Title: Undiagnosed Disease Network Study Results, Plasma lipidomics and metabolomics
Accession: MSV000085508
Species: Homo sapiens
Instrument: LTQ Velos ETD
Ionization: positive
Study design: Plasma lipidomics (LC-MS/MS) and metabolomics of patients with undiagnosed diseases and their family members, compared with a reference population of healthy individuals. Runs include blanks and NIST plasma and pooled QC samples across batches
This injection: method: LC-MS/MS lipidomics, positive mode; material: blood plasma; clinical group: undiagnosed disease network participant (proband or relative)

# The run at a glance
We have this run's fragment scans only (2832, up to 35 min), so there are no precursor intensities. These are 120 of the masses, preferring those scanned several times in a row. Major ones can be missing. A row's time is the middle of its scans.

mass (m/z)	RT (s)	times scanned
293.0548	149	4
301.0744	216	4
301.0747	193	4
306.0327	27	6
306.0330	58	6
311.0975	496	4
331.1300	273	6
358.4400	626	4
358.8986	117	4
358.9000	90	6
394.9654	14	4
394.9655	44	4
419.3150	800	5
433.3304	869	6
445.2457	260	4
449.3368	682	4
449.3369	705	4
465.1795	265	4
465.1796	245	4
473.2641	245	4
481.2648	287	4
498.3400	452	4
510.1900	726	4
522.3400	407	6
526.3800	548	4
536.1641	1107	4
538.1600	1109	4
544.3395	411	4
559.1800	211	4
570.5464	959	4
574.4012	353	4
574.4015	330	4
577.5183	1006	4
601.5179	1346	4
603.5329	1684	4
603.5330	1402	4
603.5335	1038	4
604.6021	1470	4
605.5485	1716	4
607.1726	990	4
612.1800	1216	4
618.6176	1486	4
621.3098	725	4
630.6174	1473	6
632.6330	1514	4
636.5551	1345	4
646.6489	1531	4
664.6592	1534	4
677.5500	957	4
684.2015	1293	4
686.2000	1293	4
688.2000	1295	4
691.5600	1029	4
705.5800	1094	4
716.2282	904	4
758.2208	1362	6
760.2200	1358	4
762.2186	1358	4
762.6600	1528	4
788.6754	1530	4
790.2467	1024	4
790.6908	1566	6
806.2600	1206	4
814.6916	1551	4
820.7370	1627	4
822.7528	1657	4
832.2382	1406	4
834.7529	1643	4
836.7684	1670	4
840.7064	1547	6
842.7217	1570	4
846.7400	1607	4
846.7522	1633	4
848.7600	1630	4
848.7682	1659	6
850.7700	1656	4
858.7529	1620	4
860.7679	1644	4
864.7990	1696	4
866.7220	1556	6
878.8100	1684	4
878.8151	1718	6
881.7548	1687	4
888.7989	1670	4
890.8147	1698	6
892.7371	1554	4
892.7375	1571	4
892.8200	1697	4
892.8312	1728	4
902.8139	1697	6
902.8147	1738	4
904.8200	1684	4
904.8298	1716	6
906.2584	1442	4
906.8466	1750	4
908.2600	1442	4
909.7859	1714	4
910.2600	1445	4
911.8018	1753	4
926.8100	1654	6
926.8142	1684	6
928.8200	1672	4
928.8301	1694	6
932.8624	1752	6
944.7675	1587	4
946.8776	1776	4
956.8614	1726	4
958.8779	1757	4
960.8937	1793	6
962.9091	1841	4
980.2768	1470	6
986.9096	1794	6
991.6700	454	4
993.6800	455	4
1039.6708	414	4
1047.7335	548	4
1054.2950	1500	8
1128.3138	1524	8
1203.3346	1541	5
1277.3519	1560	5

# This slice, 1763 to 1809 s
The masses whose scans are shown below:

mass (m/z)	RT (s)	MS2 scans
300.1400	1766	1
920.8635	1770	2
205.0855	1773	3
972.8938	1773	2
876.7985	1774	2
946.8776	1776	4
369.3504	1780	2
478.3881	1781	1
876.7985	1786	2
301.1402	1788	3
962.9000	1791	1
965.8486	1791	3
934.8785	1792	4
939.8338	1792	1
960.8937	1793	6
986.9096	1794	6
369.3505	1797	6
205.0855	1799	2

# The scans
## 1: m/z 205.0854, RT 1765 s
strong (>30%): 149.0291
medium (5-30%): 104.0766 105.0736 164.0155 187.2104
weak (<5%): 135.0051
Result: Best ion formula, uncertain: C12H13O3+. A better scan would help confirm this. Some main peaks are unassigned, so the spectrum may be mixed.

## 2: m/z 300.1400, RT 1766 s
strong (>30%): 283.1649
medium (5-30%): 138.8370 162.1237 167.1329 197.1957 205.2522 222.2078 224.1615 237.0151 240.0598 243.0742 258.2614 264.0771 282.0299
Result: By mass alone: 162.1237 C6H16N3O2+. No confident formula. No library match.

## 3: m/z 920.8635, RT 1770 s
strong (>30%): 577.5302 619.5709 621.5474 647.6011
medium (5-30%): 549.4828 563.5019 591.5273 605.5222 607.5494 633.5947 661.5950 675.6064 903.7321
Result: Likely formula C58H110O6 ([M+NH4]+, ion C58H114NO6+).

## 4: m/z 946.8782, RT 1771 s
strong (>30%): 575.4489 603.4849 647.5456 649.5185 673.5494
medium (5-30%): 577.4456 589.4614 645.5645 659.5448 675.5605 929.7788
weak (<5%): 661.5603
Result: Best ion formula, uncertain: C60H116NO6+. Some main peaks are unassigned, so the spectrum may be mixed.

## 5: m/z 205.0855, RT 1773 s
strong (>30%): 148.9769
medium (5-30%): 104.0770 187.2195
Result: Best ion formula, uncertain: C12H13O3+. A better scan would help confirm this. Some main peaks are unassigned, so the spectrum may be mixed.

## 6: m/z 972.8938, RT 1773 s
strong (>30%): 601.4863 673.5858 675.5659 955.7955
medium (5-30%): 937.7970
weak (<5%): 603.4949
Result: Best ion formula, uncertain: C62H118NO6+. Some main peaks are unassigned, so the spectrum may be mixed.

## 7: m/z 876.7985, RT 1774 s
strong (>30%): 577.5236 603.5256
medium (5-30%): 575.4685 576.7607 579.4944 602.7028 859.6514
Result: Best ion formula, uncertain: C55H106NO6+.

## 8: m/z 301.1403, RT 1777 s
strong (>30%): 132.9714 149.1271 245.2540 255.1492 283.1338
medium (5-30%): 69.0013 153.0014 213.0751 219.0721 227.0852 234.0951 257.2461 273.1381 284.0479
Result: Best ion formula, uncertain: C16H22NaO4+. A better scan would help confirm this. Some main peaks are unassigned, so the spectrum may be mixed.

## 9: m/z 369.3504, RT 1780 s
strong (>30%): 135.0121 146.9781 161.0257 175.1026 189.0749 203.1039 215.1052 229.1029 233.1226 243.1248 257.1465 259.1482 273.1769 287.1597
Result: The ion is C27H45+. A better scan would help confirm this. Some main peaks are unassigned, so the spectrum may be mixed.

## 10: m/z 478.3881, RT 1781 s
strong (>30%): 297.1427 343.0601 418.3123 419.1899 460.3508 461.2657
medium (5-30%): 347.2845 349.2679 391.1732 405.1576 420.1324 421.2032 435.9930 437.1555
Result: Best ion formula, uncertain: C29H52NO4+. A better scan would help confirm this. Some main peaks are unassigned, so the spectrum may be mixed.

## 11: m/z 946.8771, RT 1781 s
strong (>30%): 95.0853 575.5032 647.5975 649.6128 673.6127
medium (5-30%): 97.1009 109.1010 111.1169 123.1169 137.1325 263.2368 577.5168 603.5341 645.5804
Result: Level 3: TG 57:2 | C60H112O6 | [M+NH4]+. Only the total of carbons and double bonds is known.
Peak assignments:
- 95.0853: C7H11+
- 97.1009: C7H13+
- 109.1010: C8H13+
- 111.1169: C8H15+
- 123.1169: C9H15+
- 137.1325: C10H17+
- 263.2368: C18H31O+
- 575.5032: C37H67O4+
- 577.5168: C37H69O4+
- 603.5341: C39H71O4+
- 645.5804: C42H77O4+
- 647.5975: C42H79O4+
- 649.6128: C42H81O4+
- 673.6127: C44H81O4+

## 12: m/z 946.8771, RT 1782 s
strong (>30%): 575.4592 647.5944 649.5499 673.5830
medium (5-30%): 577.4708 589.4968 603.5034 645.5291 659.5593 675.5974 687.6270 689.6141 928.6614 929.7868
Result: Best ion formula, uncertain: C60H116NO6+. Some main peaks are unassigned, so the spectrum may be mixed.

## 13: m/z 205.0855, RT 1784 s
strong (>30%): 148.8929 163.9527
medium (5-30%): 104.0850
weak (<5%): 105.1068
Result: Best ion formula, uncertain: C12H13O3+. A better scan would help confirm this. Some main peaks are unassigned, so the spectrum may be mixed.

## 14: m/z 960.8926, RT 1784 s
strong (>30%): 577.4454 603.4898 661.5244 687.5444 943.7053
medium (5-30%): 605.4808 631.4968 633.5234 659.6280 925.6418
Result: Best ion formula, uncertain: C61H118NO6+. Some main peaks are unassigned, so the spectrum may be mixed.

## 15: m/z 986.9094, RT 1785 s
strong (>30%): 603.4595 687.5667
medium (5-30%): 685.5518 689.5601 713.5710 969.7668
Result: Best ion formula, uncertain: C63H120NO6+. Some main peaks are unassigned, so the spectrum may be mixed.

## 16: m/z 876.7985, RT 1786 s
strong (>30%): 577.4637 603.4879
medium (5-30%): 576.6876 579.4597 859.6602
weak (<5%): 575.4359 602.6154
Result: Best ion formula, uncertain: C55H106NO6+. A better scan would help confirm this. Some main peaks are unassigned, so the spectrum may be mixed.

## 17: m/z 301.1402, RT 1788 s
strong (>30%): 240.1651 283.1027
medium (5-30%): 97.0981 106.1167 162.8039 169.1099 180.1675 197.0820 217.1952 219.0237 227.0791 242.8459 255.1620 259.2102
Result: Best ion formula, uncertain: C16H22NaO4+. A better scan would help confirm this. Some main peaks are unassigned, so the spectrum may be mixed.

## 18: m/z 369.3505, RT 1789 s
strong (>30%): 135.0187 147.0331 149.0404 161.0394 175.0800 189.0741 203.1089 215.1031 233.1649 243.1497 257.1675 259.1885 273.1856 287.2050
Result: The ion is C27H45+. A better scan would help confirm this. Some main peaks are unassigned, so the spectrum may be mixed.

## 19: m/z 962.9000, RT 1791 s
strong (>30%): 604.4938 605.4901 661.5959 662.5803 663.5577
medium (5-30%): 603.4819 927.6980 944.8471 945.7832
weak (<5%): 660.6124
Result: Best ion formula, uncertain: C61H118NO6+. What was isolated is the M+2 isotope of that ion.

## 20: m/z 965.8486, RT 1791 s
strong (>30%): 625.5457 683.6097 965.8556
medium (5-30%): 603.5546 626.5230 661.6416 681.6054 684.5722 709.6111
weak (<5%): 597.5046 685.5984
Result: The ion is C61H114NaO6+. A better scan would help confirm this.

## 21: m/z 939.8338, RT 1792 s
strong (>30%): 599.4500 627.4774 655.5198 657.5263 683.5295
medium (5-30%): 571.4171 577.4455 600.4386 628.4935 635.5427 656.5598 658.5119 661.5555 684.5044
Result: Best ion formula, uncertain: C61H111O6+. A better scan would help confirm this. Some main peaks are unassigned, so the spectrum may be mixed.

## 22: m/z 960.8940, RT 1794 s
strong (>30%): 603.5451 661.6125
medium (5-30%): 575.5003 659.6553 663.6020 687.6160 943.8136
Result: The ion is C61H118NO6+. Estimated probability 0.97. Class: Glycerolipids. A better scan would help confirm this.
Peak assignments:
- 661.6125: C43H81O4+
- 687.6160: C44H81NO4+•

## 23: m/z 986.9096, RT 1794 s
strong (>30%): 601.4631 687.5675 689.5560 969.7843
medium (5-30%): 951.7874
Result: Best ion formula, uncertain: C63H120NO6+. Some main peaks are unassigned, so the spectrum may be mixed.

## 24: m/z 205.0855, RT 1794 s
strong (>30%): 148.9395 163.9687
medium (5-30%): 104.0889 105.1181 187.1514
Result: The ion is C12H13O3+. A better scan would help confirm this. Some main peaks are unassigned, so the spectrum may be mixed.

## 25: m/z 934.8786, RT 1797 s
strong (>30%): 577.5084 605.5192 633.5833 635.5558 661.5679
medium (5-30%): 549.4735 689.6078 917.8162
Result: Best ion formula, uncertain: C59H116NO6+.

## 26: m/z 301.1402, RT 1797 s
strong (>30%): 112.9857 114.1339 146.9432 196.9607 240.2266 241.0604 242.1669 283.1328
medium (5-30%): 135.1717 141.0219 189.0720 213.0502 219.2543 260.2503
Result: Best ion formula, uncertain: C16H22NaO4+. A better scan would help confirm this. Some main peaks are unassigned, so the spectrum may be mixed.

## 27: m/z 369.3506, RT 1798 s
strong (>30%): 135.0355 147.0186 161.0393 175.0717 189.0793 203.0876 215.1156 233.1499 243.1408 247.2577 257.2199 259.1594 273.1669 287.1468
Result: The ion is C27H45+. A better scan would help confirm this. Some main peaks are unassigned, so the spectrum may be mixed.

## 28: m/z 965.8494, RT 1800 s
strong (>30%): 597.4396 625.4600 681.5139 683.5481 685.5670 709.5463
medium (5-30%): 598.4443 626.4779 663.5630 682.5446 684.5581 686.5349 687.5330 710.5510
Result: The ion is C61H114NaO6+. A better scan would help confirm this. Some main peaks are unassigned, so the spectrum may be mixed.

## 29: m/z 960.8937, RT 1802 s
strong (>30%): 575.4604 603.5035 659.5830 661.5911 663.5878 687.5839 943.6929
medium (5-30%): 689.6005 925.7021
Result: Best ion formula, uncertain: C61H118NO6+. A better scan would help confirm this. Some main peaks are unassigned, so the spectrum may be mixed.

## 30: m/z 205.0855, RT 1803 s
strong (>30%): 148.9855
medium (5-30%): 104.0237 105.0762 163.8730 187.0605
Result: Best ion formula, uncertain: C12H13O3+. A better scan would help confirm this. Some main peaks are unassigned, so the spectrum may be mixed.

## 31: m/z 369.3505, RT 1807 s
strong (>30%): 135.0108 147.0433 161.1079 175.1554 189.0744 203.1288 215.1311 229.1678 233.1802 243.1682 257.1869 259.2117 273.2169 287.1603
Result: The ion is C27H45+. A better scan would help confirm this. Some main peaks are unassigned, so the spectrum may be mixed.

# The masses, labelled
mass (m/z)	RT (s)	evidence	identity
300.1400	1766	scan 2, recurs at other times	unlabelled (perhaps background, or a peak's tail)
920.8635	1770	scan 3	probably C58H110O6 [M+NH4]+
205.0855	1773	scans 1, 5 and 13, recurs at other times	tentatively C12H13O3+ (the spectrum may be mixed) (perhaps background, or a peak's tail)
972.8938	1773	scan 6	tentatively C62H118NO6+ (the spectrum may be mixed)
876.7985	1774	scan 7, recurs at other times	tentatively C55H106NO6+ (perhaps background, or a peak's tail)
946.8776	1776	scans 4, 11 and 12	TG 57:2, C60H112O6 [M+NH4]+
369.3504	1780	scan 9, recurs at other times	probably C27H45+ (the spectrum may be mixed) (perhaps background, or a peak's tail)
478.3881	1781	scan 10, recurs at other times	tentatively C29H52NO4+ (the spectrum may be mixed) (perhaps background, or a peak's tail)
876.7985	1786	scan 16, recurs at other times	tentatively C55H106NO6+ (the spectrum may be mixed) (perhaps background, or a peak's tail)
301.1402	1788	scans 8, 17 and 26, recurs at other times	tentatively C16H22NaO4+ (the spectrum may be mixed) (perhaps background, or a peak's tail)
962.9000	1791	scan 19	perhaps an isotope peak of C61H118NO6+
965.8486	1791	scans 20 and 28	probably C61H114NaO6+
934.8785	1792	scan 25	tentatively C59H116NO6+
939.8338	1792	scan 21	tentatively C61H111O6+ (the spectrum may be mixed)
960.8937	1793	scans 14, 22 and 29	tentatively C61H118NO6+ (the spectrum may be mixed)
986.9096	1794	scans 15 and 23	tentatively C63H120NO6+ (the spectrum may be mixed)
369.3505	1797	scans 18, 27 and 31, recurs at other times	probably C27H45+ (the spectrum may be mixed) (perhaps background, or a peak's tail)
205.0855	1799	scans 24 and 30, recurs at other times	probably C12H13O3+ (the spectrum may be mixed) (perhaps background, or a peak's tail)